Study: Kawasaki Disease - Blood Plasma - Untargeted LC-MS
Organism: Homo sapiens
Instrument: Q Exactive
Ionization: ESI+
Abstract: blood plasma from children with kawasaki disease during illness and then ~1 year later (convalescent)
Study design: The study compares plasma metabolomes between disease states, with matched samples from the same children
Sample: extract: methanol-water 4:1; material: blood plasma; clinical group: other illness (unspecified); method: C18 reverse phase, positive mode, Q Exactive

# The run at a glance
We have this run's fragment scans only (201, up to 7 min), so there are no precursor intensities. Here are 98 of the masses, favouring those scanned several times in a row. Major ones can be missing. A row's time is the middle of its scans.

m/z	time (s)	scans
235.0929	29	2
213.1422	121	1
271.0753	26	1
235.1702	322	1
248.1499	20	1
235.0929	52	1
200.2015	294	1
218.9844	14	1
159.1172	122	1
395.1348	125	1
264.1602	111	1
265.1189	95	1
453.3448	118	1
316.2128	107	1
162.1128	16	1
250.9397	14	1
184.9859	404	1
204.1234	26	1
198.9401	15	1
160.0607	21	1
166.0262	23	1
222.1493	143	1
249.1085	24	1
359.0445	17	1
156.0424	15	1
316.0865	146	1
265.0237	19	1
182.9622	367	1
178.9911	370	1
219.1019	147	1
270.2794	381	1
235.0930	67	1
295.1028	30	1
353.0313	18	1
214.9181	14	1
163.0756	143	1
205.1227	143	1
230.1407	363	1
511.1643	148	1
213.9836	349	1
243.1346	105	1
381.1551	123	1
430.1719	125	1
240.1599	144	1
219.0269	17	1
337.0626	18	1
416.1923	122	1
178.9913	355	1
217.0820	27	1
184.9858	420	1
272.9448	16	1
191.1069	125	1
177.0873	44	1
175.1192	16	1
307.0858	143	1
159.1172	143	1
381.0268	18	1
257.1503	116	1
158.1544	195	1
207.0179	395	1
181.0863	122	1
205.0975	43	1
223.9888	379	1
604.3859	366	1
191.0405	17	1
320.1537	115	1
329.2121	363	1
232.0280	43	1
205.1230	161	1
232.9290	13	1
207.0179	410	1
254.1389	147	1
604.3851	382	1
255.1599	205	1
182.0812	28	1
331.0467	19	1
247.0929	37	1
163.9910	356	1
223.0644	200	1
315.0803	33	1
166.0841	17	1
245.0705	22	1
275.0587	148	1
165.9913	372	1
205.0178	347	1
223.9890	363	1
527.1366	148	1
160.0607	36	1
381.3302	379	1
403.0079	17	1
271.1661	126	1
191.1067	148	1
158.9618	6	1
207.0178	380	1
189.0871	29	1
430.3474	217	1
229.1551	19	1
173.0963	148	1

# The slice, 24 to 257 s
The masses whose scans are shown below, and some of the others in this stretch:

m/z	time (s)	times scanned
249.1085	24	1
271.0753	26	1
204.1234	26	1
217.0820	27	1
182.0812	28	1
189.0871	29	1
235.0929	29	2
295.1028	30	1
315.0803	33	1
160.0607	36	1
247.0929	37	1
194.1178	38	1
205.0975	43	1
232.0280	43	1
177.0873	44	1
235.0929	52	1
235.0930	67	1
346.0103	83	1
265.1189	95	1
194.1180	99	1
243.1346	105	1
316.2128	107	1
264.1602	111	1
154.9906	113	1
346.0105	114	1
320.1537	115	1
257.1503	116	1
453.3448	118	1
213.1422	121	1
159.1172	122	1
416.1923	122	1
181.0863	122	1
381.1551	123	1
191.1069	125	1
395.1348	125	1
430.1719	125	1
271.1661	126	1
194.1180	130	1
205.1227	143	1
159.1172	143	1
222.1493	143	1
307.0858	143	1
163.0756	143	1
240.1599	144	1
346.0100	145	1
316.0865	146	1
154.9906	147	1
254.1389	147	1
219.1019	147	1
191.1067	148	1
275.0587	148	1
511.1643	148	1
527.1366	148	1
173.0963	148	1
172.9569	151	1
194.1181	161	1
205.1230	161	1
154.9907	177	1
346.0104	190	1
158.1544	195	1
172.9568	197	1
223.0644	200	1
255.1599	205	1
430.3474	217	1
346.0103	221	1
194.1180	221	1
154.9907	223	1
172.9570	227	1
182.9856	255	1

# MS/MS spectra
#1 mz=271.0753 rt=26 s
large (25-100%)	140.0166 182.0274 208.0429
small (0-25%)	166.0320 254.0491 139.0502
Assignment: Likely 3-(Cystein-S-yl)paracetamol, CC(=O)Nc1ccc(O)c(SCC(N)C(=O)O)c1 (C11H14N2O4S, [M+H]+).
Candidates for C11H14N2O4S [M+H]+, with the chance of each:
3-(Cystein-S-yl)paracetamol, CC(=O)Nc1ccc(O)c(SCC(N)C(=O)O)c1 (76%)
not listed (24%)
Annotated peaks:
139.0502: C6H7N2O2+
140.0166: C6H6NOS+
166.0320: C8H8NOS+
182.0274: C8H8NO2S+ (*Sc1cc(NC(C)=O)ccc1O)
208.0429: C10H10NO2S+
254.0491: C11H12NO4S+

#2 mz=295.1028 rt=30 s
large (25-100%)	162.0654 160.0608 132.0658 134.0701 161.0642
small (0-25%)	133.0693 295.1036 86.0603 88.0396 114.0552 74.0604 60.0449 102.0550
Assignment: By mass alone: 132.0658 C5H10NO3+, 114.0552 C5H8NO2+, 88.0396 C3H6NO2+, 86.0603 C4H8NO+, 74.0604 C3H8NO+.

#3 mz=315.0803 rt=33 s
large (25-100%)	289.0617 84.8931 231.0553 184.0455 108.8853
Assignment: The ion is C10H16N2NaO8+. This ion alone may not settle the call. Much of the strong signal is not assigned to this ion.

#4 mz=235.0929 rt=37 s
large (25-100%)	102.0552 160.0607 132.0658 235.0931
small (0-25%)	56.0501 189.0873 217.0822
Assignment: Likely Ethylenediaminetriacetic acid, O=C(O)CNCCN(CC(=O)O)CC(=O)O (C8H14N2O6, [M+H]+). Likely class: Carboxylic acids and derivatives.
Candidates for C8H14N2O6 [M+H]+, with the chance of each:
Ethylenediaminetriacetic acid, O=C(O)CNCCN(CC(=O)O)CC(=O)O (71%)
not listed (29%)
Annotated peaks:
56.0501: C3H6N+
102.0552: C4H8NO2+ (*CCNCC(=O)O)
132.0658: C5H10NO3+
160.0607: C6H10NO4+ (*CCN(CC(=O)O)CC(=O)O)
189.0873: C7H13N2O4+
217.0822: C8H13N2O5+
235.0931: precursor

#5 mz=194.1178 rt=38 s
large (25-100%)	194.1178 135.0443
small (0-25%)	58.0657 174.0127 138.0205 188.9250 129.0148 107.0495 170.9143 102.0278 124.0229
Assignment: C11H16NO2+; most likely C11H16NO2 as [M]+. No structure assigned.
Candidates for C11H16NO2 [M]+, with the chance of each:
(4-carboxyphenyl)methyl-trimethylazanium, C[N+](C)(C)Cc1ccc(C(=O)O)cc1 (48%)
(3-carboxyphenyl)methyl-trimethylazanium, C[N+](C)(C)Cc1cccc(C(=O)O)c1 (3%)
not listed (49%)
Annotated peaks:
58.0657: C3H8N+
107.0495: C7H7O+
135.0443: C8H7O2+
194.1178: precursor

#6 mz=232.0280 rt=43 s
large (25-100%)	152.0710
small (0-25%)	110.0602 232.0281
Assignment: Likely Paracetamol sulfate, CC(=O)Nc1ccc(OS(=O)(=O)O)cc1 (C8H9NO5S, [M+H]+). Likely class: Organic sulfuric acids and derivatives.
Candidates for C8H9NO5S [M+H]+, with the chance of each:
Paracetamol sulfate, CC(=O)Nc1ccc(OS(=O)(=O)O)cc1 (74%)
not listed (26%)
Annotated peaks:
110.0602: C6H8NO+
152.0710: C8H10NO2+ (*Oc1ccc(NC(C)=O)cc1)
232.0281: precursor

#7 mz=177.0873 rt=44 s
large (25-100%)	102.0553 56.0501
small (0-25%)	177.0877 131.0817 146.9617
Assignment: Likely Ethylenediaminediacetic acid, O=C(O)CNCCNCC(=O)O (C6H12N2O4, [M+H]+). Likely class: Carboxylic acids and derivatives.
Candidates for C6H12N2O4 [M+H]+, with the chance of each:
Ethylenediaminediacetic acid, O=C(O)CNCCNCC(=O)O (71%)
2-[2-aminoethyl(carboxymethyl)amino]acetic acid, NCCN(CC(=O)O)CC(=O)O (11%)
not listed (18%)
Annotated peaks:
56.0501: C3H6N+
102.0553: C4H8NO2+ (*CCNCC(=O)O)
131.0817: C5H11N2O2+
177.0877: precursor

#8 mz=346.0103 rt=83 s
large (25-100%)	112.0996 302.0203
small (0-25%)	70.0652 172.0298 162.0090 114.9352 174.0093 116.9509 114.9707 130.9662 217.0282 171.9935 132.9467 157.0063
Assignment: Precursor loses CO2 to 302.0203. By mass alone: 70.0652 C4H8N+.

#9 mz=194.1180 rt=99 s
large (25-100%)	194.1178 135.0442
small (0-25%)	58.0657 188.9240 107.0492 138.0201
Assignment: Tentatively (4-carboxyphenyl)methyl-trimethylazanium, C[N+](C)(C)Cc1ccc(C(=O)O)cc1 (C11H16NO2, [M]+).
Candidates for C11H16NO2 [M]+, with the chance of each:
(4-carboxyphenyl)methyl-trimethylazanium, C[N+](C)(C)Cc1ccc(C(=O)O)cc1 (57%)
(3-carboxyphenyl)methyl-trimethylazanium, C[N+](C)(C)Cc1cccc(C(=O)O)c1 (6%)
not listed (37%)
Annotated peaks:
58.0657: C3H8N+
107.0492: C7H7O+
135.0442: C8H7O2+
194.1178: precursor

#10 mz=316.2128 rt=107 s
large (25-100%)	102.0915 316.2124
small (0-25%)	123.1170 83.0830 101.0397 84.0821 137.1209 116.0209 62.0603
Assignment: C16H30NO5+; most likely C16H29NO5 as [M+H]+. No structure assigned.
Candidates for C16H29NO5 [M+H]+, with the chance of each:
COC(=O)CCC(=O)OCCN1C(C)(C)CC(O)CC1(C)C (11%)
CC1(C)CC(OC(=O)CCCC(=O)O)CC(C)(C)N1CCO (in silico) (3%)
COC(=O)CCC(=O)OC1CC(C)(C)N(CCO)C(C)(C)C1 (in silico) (3%)
not listed (83%)
Annotated peaks:
62.0603: C2H8NO+
101.0397: C8H5+
102.0915: C5H12NO+
123.1170: C9H15+
316.2124: precursor

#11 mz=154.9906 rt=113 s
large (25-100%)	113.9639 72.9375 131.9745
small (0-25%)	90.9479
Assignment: Likely inorganic or metal-containing ion.

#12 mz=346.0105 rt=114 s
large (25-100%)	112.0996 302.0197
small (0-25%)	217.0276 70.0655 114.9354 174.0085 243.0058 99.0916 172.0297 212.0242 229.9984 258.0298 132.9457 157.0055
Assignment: Precursor loses CO2 to 302.0197. By mass alone: 99.0916 C5H11N2+, 70.0655 C4H8N+. Often a marker: 70.0655 (proline immonium); isomers are possible.

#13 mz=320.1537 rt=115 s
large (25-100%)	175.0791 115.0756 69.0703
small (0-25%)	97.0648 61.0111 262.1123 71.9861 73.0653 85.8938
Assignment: Tentative formulas, best first: C14H26NO5S+ 0.76. Top candidate: [M+H]+ of C14H25NO5S. Under C14H26NO5S+: fragments: 262.1123 C11H20NO4S+, 175.0791 C8H15O2S+, 115.0756 C6H11O2+, 97.0648 C6H9O+, 73.0653 C4H9O+, 69.0703 C5H9+, 61.0111 C2H5S+.

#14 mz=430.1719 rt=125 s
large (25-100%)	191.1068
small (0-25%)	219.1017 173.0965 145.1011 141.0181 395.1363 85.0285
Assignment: Tentatively CC(Cc1ccc(C(C)C(=O)OC2OC(C(=O)O)C(O)C(O)C2O)cc1)C(=O)O or a related isomer (C19H24O10, [M+NH4]+).
Candidates for C19H24O10 [M+NH4]+, with the chance of each:
CC(Cc1ccc(C(C)C(=O)OC2OC(C(=O)O)C(O)C(O)C2O)cc1)C(=O)O (17%)
not listed (83%)
Annotated peaks:
85.0285: C4H5O2+
141.0181: C6H5O4+
145.1011: C11H13+
173.0965: C12H13O+
191.1068: C12H15O2+
219.1017: C13H15O3+
395.1363: C19H23O9+

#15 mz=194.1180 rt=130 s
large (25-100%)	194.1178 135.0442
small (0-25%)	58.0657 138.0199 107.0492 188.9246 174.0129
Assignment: Tentatively (4-carboxyphenyl)methyl-trimethylazanium, C[N+](C)(C)Cc1ccc(C(=O)O)cc1 (C11H16NO2, [M]+).
Candidates for C11H16NO2 [M]+, with the chance of each:
(4-carboxyphenyl)methyl-trimethylazanium, C[N+](C)(C)Cc1ccc(C(=O)O)cc1 (57%)
(3-carboxyphenyl)methyl-trimethylazanium, C[N+](C)(C)Cc1cccc(C(=O)O)c1 (6%)
not listed (37%)
Annotated peaks:
58.0657: C3H8N+
107.0492: C7H7O+
135.0442: C8H7O2+
194.1178: precursor

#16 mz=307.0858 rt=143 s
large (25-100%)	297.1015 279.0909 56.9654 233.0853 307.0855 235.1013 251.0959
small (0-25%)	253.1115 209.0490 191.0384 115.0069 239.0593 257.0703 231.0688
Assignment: Probably not a sample metabolite as such: calcium adduct ion, CaC14H19O5+.

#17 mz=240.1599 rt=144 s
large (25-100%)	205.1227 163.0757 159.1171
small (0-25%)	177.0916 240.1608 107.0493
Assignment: Likely 2-Hydroxyibuprofen, CC(C(=O)O)c1ccc(CC(C)(C)O)cc1 (C13H18O3, [M+NH4]+).
Candidates for C13H18O3 [M+NH4]+, with the chance of each:
2-Hydroxyibuprofen, CC(C(=O)O)c1ccc(CC(C)(C)O)cc1 (82%)
not listed (18%)
Annotated peaks:
107.0493: C7H7O+
159.1171: C12H15+
163.0757: C10H11O2+ (*Cc1ccc(C(C)C(=O)O)cc1)
177.0916: C11H13O2+
205.1227: C13H17O2+
240.1608: precursor

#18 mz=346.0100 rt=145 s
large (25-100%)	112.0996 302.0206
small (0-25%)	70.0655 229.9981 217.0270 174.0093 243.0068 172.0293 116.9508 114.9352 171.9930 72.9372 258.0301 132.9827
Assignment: Precursor loses CO2 to 302.0206. By mass alone: 70.0655 C4H8N+. Often a marker: 70.0655 (proline immonium); isomers are possible.

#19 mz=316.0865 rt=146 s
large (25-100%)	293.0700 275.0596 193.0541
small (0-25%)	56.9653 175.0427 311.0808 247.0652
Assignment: Probably not a sample metabolite as such: calcium adduct ion, CaC15H18NO4+.

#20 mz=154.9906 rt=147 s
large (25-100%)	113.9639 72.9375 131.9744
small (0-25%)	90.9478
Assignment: Likely inorganic or metal-containing ion.

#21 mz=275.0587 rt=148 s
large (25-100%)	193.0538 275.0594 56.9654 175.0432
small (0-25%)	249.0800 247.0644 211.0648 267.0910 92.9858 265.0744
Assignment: Probably not a sample metabolite as such: calcium adduct ion, CaC13H15O4+.

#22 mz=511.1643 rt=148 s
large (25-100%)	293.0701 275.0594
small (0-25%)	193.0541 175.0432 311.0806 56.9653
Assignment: Tentative formulas, best first: C24H31O10S+ 0.12.

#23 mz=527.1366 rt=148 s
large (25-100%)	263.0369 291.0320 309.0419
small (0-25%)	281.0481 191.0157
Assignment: Tentative formulas, best first: C18H27N2O16+ 0.46.

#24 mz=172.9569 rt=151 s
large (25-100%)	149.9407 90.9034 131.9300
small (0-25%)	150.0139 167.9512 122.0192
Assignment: Likely inorganic or metal-containing ion.

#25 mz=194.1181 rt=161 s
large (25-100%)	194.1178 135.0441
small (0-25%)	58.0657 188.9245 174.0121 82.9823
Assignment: C11H16NO2+; most likely C11H16NO2 as [M]+. No structure assigned.
Candidates for C11H16NO2 [M]+, with the chance of each:
(4-carboxyphenyl)methyl-trimethylazanium, C[N+](C)(C)Cc1ccc(C(=O)O)cc1 (48%)
(3-carboxyphenyl)methyl-trimethylazanium, C[N+](C)(C)Cc1cccc(C(=O)O)c1 (3%)
not listed (49%)
Annotated peaks:
58.0657: C3H8N+
135.0441: C8H7O2+
194.1178: precursor

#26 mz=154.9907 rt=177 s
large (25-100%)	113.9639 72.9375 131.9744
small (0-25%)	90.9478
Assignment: Likely inorganic or metal-containing ion.

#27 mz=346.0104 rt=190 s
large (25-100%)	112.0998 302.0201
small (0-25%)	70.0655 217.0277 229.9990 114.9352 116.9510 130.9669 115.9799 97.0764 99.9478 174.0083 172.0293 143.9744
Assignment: Precursor loses CO2 to 302.0201. By mass alone: 97.0764 C5H9N2+, 70.0655 C4H8N+. Often a marker: 70.0655 (proline immonium); isomers are possible.

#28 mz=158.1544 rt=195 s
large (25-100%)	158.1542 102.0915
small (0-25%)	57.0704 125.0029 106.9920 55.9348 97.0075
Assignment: The ion is C9H20NO+. A better scan would help confirm this.
Annotated peaks:
57.0704: C4H9+
102.0915: C5H12NO+
158.1542: precursor

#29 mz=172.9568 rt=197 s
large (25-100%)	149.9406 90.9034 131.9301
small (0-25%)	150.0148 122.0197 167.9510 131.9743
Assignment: Likely inorganic or metal-containing ion.

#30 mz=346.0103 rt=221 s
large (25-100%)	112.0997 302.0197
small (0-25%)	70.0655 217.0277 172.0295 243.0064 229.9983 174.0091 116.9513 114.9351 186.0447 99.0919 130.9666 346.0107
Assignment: Precursor loses CO2 to 302.0197. By mass alone: 99.0919 C5H11N2+, 70.0655 C4H8N+. Often a marker: 70.0655 (proline immonium); isomers are possible.

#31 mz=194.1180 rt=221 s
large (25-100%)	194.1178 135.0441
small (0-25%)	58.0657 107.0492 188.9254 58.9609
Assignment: Tentatively (4-carboxyphenyl)methyl-trimethylazanium, C[N+](C)(C)Cc1ccc(C(=O)O)cc1 (C11H16NO2, [M]+).
Candidates for C11H16NO2 [M]+, with the chance of each:
(4-carboxyphenyl)methyl-trimethylazanium, C[N+](C)(C)Cc1ccc(C(=O)O)cc1 (57%)
(3-carboxyphenyl)methyl-trimethylazanium, C[N+](C)(C)Cc1cccc(C(=O)O)c1 (6%)
not listed (37%)
Annotated peaks:
58.0657: C3H8N+
107.0492: C7H7O+
135.0441: C8H7O2+
194.1178: precursor

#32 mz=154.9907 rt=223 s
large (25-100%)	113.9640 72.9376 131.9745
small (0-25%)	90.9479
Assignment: Likely inorganic or metal-containing ion.

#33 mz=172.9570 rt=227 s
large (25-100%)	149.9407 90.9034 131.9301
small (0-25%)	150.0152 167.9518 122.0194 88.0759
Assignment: Likely inorganic or metal-containing ion.

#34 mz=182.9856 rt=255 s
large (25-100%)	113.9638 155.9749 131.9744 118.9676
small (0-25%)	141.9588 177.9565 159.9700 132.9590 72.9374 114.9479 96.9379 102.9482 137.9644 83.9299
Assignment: Likely inorganic or metal-containing ion.

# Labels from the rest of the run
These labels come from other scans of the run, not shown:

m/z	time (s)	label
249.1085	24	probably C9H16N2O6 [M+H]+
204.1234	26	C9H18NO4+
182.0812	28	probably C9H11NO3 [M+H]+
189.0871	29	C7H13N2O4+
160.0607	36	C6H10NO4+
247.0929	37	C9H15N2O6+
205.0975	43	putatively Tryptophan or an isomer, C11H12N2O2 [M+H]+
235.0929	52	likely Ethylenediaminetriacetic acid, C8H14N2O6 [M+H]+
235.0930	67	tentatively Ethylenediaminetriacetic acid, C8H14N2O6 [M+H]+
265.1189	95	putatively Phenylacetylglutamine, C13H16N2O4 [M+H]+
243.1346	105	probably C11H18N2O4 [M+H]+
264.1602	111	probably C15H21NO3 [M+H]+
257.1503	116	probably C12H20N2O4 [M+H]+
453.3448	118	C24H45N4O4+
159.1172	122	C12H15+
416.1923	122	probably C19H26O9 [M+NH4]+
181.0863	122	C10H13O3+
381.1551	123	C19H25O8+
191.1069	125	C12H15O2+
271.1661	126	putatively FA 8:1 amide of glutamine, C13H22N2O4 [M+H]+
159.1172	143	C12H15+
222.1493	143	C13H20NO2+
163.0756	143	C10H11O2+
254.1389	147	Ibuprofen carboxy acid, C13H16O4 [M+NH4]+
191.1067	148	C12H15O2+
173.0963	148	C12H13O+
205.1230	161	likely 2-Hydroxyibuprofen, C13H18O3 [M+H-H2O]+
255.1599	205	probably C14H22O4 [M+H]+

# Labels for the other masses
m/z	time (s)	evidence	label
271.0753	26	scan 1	likely 3-(Cystein-S-yl)paracetamol, C11H14N2O4S [M+H]+
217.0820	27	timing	probably [M+H-H2O]+ of the molecule that gives 235.0929 (likely Ethylenediaminetriacetic acid)
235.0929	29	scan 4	likely Ethylenediaminetriacetic acid, C8H14N2O6 [M+H]+
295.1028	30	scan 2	not assigned
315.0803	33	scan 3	probably C10H16N2NaO8+ (the spectrum may be mixed)
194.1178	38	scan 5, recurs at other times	probably C11H16NO2 [M]+ (perhaps background, or a peak's tail)
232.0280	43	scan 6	likely Paracetamol sulfate, C8H9NO5S [M+H]+
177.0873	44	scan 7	likely Ethylenediaminediacetic acid, C6H12N2O4 [M+H]+
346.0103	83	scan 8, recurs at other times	not assigned (perhaps background, or a peak's tail)
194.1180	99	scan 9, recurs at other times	tentatively (4-carboxyphenyl)methyl-trimethylazanium, C11H16NO2 [M]+, usually a lab contaminant (perhaps background, or a peak's tail)
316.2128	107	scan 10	probably C16H29NO5 [M+H]+
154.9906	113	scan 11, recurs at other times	probably an inorganic or metal-containing ion (perhaps background, or a peak's tail)
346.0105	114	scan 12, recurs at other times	not assigned (perhaps background, or a peak's tail)
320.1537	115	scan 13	not assigned
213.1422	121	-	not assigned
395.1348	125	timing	probably [M+H-H2O]+ of the molecule that gives 430.1719 (C19H24O10)
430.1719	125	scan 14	tentatively CC(Cc1ccc(C(C)C(=O)OC2OC(C(=O)O)C(O)C(O)C2O)cc1)C(=O)O or an isomer, C19H24O10 [M+NH4]+
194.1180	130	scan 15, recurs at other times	tentatively (4-carboxyphenyl)methyl-trimethylazanium, C11H16NO2 [M]+, usually a lab contaminant (perhaps background, or a peak's tail)
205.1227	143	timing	probably [M+H-H2O]+ of the molecule that gives 240.1599 (likely 2-Hydroxyibuprofen)
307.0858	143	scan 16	probably a calcium adduct ion
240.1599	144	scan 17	likely 2-Hydroxyibuprofen, C13H18O3 [M+NH4]+
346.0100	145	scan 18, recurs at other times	not assigned (perhaps background, or a peak's tail)
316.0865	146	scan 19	probably a calcium adduct ion
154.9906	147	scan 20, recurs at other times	probably an inorganic or metal-containing ion (perhaps background, or a peak's tail)
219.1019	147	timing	probably [M+H-H2O]+ of the molecule that gives 254.1389 (Ibuprofen carboxy acid)
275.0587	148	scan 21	probably a calcium adduct ion
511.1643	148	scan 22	not assigned
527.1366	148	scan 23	not assigned
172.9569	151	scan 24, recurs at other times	probably an inorganic or metal-containing ion (perhaps background, or a peak's tail)
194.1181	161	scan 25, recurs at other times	probably C11H16NO2 [M]+ (perhaps background, or a peak's tail)
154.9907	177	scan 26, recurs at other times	probably an inorganic or metal-containing ion (perhaps background, or a peak's tail)
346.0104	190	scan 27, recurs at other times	not assigned (perhaps background, or a peak's tail)
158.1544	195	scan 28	probably C9H20NO+
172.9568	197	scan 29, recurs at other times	probably an inorganic or metal-containing ion (perhaps background, or a peak's tail)
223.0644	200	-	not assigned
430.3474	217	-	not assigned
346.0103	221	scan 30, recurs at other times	not assigned (perhaps background, or a peak's tail)
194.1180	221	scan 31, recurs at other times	tentatively (4-carboxyphenyl)methyl-trimethylazanium, C11H16NO2 [M]+, usually a lab contaminant (perhaps background, or a peak's tail)
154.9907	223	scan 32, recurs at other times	probably an inorganic or metal-containing ion (perhaps background, or a peak's tail)
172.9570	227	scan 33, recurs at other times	probably an inorganic or metal-containing ion (perhaps background, or a peak's tail)
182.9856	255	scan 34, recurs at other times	probably an inorganic or metal-containing ion (perhaps background, or a peak's tail)

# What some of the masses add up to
- At 29 s, 2 masses probably come from one molecule, likely Ethylenediaminetriacetic acid (C8H14N2O6): 235.0929 [M+H]+ and 217.0820 [M+H-H2O]+.
- At 125 s, 2 masses probably come from one molecule, tentatively CC(Cc1ccc(C(C)C(=O)OC2OC(C(=O)O)C(O)C(O)C2O)cc1)C(=O)O or an isomer (C19H24O10): 430.1719 [M+NH4]+ and 395.1348 [M+H-H2O]+.
- At 144 s, 2 masses probably come from one molecule, likely 2-Hydroxyibuprofen (C13H18O3): 240.1599 [M+NH4]+ and 205.1227 [M+H-H2O]+.
- At 147 s, 2 masses probably come from one molecule, Ibuprofen carboxy acid (C13H16O4): 254.1389 [M+NH4]+ and 219.1019 [M+H-H2O]+.